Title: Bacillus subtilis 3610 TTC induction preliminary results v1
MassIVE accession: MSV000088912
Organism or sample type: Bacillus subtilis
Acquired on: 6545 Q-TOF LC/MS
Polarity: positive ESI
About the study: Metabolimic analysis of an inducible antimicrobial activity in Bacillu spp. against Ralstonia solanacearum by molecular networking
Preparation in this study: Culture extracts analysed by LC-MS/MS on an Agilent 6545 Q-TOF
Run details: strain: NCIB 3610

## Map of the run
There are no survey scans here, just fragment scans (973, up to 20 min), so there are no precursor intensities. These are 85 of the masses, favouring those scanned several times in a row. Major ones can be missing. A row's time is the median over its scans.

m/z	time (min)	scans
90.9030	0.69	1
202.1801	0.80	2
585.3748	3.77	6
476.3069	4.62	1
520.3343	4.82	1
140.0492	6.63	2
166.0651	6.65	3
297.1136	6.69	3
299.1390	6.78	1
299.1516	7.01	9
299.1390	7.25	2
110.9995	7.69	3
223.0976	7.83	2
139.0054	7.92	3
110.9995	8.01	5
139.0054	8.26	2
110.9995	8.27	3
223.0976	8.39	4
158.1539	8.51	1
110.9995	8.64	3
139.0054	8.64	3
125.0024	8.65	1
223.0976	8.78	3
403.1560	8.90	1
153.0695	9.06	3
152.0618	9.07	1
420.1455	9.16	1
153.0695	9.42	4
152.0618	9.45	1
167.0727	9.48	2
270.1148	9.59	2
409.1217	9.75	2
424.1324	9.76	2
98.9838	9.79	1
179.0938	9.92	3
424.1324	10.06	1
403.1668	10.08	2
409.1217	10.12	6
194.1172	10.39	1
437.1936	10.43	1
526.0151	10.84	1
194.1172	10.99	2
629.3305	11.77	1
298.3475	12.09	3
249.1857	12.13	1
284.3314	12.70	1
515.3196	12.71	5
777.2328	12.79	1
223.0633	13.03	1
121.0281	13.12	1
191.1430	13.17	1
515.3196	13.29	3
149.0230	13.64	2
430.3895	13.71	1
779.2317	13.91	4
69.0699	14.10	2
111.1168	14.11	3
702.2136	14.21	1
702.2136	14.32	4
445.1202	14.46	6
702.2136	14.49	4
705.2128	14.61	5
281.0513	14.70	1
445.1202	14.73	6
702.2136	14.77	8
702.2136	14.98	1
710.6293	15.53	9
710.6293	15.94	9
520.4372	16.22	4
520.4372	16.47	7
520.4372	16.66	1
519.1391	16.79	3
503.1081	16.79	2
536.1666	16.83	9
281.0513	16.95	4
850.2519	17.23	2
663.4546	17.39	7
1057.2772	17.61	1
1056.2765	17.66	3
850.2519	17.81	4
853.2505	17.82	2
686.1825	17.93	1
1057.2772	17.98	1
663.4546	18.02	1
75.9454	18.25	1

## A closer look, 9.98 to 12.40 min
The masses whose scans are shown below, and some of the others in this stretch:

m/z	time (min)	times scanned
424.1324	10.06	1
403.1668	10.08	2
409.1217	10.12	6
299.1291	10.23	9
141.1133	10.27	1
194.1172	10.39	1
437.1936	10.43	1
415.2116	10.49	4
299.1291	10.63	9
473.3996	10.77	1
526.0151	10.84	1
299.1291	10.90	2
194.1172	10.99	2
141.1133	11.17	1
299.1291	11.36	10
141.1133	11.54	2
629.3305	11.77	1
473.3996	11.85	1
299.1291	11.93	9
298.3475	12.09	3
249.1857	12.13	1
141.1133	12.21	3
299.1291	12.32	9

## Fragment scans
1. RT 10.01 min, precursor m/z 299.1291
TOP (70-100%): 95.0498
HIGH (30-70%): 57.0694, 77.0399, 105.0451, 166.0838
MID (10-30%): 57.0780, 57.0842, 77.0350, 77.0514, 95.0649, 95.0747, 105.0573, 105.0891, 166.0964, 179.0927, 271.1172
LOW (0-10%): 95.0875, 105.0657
Best ion formula, uncertain: C19H15N4+. Some main peaks are unassigned, so the spectrum may be mixed.

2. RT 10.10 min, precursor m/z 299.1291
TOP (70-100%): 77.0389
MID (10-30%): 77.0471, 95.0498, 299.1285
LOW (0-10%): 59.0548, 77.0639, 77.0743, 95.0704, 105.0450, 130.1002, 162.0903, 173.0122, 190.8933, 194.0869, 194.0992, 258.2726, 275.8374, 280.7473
C19H15N4, seen as [M]+; assigned to Triphenyltetrazolium, c1ccc(-c2nn(-c3ccccc3)[n+](-c3ccccc3)n2)cc1. A better scan would help confirm this.
Chance of each structure for C19H15N4 [M]+: Triphenyltetrazolium, c1ccc(-c2nn(-c3ccccc3)[n+](-c3ccccc3)n2)cc1: 93%; not listed: 7%

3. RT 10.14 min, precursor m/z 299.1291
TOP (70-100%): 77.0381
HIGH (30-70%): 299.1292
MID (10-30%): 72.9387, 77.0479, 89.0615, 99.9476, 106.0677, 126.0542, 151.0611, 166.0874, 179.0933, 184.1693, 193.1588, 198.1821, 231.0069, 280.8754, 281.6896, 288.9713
C19H15N4, seen as [M]+; assigned to Triphenyltetrazolium, c1ccc(-c2nn(-c3ccccc3)[n+](-c3ccccc3)n2)cc1. Some main peaks are unassigned, so the spectrum may be mixed.

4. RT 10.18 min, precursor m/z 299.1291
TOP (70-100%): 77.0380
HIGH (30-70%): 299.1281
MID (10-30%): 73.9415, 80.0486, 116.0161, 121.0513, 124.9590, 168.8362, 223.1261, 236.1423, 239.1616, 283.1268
Best ion formula, uncertain: C19H15N4+.

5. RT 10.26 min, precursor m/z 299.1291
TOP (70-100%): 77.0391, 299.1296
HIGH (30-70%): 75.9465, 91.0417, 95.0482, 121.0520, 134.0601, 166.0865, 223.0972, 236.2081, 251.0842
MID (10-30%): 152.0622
Composition C19H15N4+; not identified further. Class: Azoles.

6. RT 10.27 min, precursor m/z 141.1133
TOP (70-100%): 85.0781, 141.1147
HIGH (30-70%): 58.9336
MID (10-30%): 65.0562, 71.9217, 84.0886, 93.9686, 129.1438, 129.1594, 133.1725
Best ion formula, uncertain: C6H13N4+. Some main peaks are unassigned, so the spectrum may be mixed.

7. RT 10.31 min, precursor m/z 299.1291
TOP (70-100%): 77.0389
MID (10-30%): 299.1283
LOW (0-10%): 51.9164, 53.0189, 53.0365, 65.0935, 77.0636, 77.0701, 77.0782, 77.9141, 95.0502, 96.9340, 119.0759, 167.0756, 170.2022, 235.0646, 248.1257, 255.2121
Composition C19H15N4+; not identified further.

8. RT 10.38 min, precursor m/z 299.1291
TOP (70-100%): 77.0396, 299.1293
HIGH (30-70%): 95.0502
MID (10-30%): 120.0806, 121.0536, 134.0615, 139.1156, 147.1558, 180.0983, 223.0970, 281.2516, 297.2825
Composition C19H15N4+; not identified further.

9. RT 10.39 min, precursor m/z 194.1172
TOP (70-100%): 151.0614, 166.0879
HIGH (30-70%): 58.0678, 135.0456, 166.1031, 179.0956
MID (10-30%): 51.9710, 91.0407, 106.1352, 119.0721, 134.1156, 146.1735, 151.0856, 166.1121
Composition C11H16NO2+; not identified further. A better scan would help confirm this.

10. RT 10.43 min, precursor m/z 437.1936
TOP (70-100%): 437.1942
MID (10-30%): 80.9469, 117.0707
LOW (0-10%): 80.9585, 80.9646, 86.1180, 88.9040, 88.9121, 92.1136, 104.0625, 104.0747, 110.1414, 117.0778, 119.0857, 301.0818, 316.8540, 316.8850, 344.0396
Best ion formula, uncertain: C24H30NaO6+. A better scan would help confirm this.

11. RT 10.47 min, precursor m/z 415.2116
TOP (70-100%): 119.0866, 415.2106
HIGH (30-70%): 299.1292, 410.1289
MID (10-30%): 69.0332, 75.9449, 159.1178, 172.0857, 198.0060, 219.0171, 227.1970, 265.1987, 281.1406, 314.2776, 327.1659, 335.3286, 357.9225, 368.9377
Best ion formula, uncertain: C24H31O6+. A better scan would help confirm this. Some main peaks are unassigned, so the spectrum may be mixed.

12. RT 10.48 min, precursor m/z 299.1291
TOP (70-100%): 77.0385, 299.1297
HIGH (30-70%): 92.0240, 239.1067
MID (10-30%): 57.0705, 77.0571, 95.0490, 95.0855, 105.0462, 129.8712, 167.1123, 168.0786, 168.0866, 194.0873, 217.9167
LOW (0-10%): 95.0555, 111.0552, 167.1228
Best ion formula, uncertain: C19H15N4+.

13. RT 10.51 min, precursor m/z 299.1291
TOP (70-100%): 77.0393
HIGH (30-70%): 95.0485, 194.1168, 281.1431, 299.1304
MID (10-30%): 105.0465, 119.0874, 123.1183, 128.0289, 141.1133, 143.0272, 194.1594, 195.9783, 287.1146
Composition C19H15N4+; not identified further.

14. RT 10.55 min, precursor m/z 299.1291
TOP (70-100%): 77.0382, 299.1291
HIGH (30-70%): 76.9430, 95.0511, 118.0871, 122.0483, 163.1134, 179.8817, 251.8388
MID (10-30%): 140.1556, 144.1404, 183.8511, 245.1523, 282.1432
C19H15N4, seen as [M]+; assigned to Triphenyltetrazolium, c1ccc(-c2nn(-c3ccccc3)[n+](-c3ccccc3)n2)cc1. Some main peaks are unassigned, so the spectrum may be mixed.

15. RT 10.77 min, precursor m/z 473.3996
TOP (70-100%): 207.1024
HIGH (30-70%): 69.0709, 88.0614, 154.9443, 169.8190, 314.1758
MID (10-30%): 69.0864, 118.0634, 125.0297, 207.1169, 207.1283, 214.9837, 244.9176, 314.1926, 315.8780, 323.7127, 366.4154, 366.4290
[M+H]+ of C31H52O3; a weak lead is alpha-TOCHOPHERYL ACETATE, CC(=O)Oc1c(C)c(C)c2c(c1C)CCC(C)(CCCC(C)CCCC(C)CCCC(C)C)O2 or something close to it. Some main peaks are unassigned, so the spectrum may be mixed.

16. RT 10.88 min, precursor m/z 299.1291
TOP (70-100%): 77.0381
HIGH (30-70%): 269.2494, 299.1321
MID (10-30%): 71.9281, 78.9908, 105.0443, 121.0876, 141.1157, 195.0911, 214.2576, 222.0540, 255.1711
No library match. Formula: undetermined.

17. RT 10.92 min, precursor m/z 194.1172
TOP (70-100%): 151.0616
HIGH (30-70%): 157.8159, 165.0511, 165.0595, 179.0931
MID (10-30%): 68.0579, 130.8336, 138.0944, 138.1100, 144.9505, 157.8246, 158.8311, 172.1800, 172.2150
Ion C11H16NO2+, likely [M+H]+ of C11H15NO2; structure open. Some main peaks are unassigned, so the spectrum may be mixed.

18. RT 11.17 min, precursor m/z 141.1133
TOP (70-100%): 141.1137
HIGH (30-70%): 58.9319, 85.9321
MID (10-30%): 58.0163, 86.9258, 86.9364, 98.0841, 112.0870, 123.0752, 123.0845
Best ion formula, uncertain: C6H13N4+. Some main peaks are unassigned, so the spectrum may be mixed.

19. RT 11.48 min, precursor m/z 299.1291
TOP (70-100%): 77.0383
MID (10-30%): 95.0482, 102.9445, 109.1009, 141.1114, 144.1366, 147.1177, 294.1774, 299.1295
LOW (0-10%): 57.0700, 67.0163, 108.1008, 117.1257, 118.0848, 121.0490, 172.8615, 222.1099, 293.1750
Composition C19H15N4+; not identified further.

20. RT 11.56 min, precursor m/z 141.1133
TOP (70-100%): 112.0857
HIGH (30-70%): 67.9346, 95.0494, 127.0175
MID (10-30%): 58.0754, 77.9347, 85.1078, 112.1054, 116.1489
Best ion formula, uncertain: C6H13N4+. A better scan would help confirm this. Some main peaks are unassigned, so the spectrum may be mixed.

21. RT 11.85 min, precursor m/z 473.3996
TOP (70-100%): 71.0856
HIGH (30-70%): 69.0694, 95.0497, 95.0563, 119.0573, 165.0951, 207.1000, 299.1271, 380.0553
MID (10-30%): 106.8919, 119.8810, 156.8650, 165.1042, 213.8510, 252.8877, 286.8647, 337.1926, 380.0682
[M+H]+ of C31H52O3: alpha-TOCHOPHERYL ACETATE, CC(=O)Oc1c(C)c(C)c2c(c1C)CCC(C)(CCCC(C)CCCC(C)CCCC(C)C)O2, or an isomer much like it. Some main peaks are unassigned, so the spectrum may be mixed.

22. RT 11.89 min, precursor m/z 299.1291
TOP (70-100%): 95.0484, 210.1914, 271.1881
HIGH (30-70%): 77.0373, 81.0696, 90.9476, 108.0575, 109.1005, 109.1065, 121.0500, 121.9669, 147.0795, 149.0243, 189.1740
Composition C19H15N4+; not identified further. A better scan would help confirm this. Some main peaks are unassigned, so the spectrum may be mixed.

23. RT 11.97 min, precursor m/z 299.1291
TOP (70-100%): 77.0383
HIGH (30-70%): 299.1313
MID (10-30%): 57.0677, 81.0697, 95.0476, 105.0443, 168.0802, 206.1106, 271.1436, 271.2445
C19H15N4, seen as [M]+; assigned to Triphenyltetrazolium, c1ccc(-c2nn(-c3ccccc3)[n+](-c3ccccc3)n2)cc1.
Chance of each structure for C19H15N4 [M]+: Triphenyltetrazolium, c1ccc(-c2nn(-c3ccccc3)[n+](-c3ccccc3)n2)cc1: 98%; not listed: 2%

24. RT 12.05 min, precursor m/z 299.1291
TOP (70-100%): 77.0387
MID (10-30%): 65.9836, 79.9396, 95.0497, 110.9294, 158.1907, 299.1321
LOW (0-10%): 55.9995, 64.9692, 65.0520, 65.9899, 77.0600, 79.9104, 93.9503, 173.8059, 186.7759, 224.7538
Composition C19H15N4+; not identified further.

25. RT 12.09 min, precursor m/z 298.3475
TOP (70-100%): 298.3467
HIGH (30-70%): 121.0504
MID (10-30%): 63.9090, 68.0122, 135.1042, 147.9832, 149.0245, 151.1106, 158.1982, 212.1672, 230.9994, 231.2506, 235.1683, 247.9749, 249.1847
Best ion formula, uncertain: C20H44N+. A better scan would help confirm this. Some main peaks are unassigned, so the spectrum may be mixed.

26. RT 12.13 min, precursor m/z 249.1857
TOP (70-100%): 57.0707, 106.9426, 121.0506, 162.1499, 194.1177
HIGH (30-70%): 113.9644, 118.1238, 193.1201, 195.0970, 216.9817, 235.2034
Best ion formula, uncertain: C16H25O2+. A better scan would help confirm this. Some main peaks are unassigned, so the spectrum may be mixed.

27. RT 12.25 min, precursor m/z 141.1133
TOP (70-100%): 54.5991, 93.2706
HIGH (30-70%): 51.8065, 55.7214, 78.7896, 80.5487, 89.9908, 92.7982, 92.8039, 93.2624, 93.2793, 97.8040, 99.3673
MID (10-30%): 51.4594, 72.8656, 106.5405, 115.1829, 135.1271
Best ion formula, uncertain: C6H13N4+. A better scan would help confirm this. Some main peaks are unassigned, so the spectrum may be mixed.

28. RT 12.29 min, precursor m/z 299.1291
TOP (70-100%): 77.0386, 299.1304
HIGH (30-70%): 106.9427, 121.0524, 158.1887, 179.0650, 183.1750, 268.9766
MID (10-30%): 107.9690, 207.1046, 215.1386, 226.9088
Best ion formula, uncertain: C19H15N4+. Some main peaks are unassigned, so the spectrum may be mixed.

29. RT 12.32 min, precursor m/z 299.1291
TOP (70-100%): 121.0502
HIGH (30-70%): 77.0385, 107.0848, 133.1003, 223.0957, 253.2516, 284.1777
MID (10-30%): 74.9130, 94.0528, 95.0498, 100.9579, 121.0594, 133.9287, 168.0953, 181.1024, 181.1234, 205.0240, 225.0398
C19H15N4, seen as [M]+; assigned to Triphenyltetrazolium, c1ccc(-c2nn(-c3ccccc3)[n+](-c3ccccc3)n2)cc1.

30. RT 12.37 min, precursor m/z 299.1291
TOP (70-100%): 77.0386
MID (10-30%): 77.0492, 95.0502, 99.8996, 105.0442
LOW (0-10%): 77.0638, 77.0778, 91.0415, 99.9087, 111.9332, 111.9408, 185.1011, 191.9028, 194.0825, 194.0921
C19H15N4, seen as [M]+; assigned to Triphenyltetrazolium, c1ccc(-c2nn(-c3ccccc3)[n+](-c3ccccc3)n2)cc1. Class: Azoles. A better scan would help confirm this.
Chance of each structure for C19H15N4 [M]+: Triphenyltetrazolium, c1ccc(-c2nn(-c3ccccc3)[n+](-c3ccccc3)n2)cc1: 93%; not listed: 7%

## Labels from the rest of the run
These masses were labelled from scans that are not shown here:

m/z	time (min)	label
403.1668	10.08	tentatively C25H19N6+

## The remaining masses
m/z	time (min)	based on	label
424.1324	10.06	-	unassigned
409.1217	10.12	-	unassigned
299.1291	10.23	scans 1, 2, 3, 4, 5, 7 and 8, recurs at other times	likely Triphenyltetrazolium, C19H15N4 [M]+, usually a lab contaminant (perhaps background, or a peak's tail)
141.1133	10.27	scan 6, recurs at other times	tentatively C6H13N4+ (the spectrum may be mixed) (perhaps background, or a peak's tail)
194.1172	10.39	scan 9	probably C11H16NO2+
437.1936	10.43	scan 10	tentatively C24H30NaO6+
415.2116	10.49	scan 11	tentatively C24H31O6+ (the spectrum may be mixed)
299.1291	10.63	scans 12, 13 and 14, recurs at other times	likely Triphenyltetrazolium, C19H15N4 [M]+ (the spectrum may be mixed), usually a lab contaminant (perhaps background, or a peak's tail)
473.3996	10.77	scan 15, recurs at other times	tentatively alpha-TOCHOPHERYL ACETATE or an isomer, C31H52O3 [M+H]+ (the spectrum may be mixed) (perhaps background, or a peak's tail)
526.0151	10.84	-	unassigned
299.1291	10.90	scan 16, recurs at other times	unassigned (perhaps background, or a peak's tail)
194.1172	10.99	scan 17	probably C11H15NO2 [M+H]+ (the spectrum may be mixed)
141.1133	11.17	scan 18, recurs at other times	tentatively C6H13N4+ (the spectrum may be mixed) (perhaps background, or a peak's tail)
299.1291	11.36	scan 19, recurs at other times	C19H15N4+ (perhaps background, or a peak's tail)
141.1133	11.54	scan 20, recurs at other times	tentatively C6H13N4+ (the spectrum may be mixed) (perhaps background, or a peak's tail)
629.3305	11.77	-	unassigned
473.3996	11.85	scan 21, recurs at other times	likely alpha-TOCHOPHERYL ACETATE or an isomer, C31H52O3 [M+H]+ (the spectrum may be mixed) (perhaps background, or a peak's tail)
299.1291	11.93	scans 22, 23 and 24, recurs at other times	Triphenyltetrazolium, C19H15N4 [M]+, usually a lab contaminant (perhaps background, or a peak's tail)
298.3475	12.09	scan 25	tentatively C20H44N+ (the spectrum may be mixed)
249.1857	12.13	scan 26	tentatively C16H25O2+ (the spectrum may be mixed)
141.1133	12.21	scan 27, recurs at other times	tentatively C6H13N4+ (the spectrum may be mixed) (perhaps background, or a peak's tail)
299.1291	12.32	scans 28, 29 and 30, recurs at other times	likely Triphenyltetrazolium, C19H15N4 [M]+, usually a lab contaminant (perhaps background, or a peak's tail)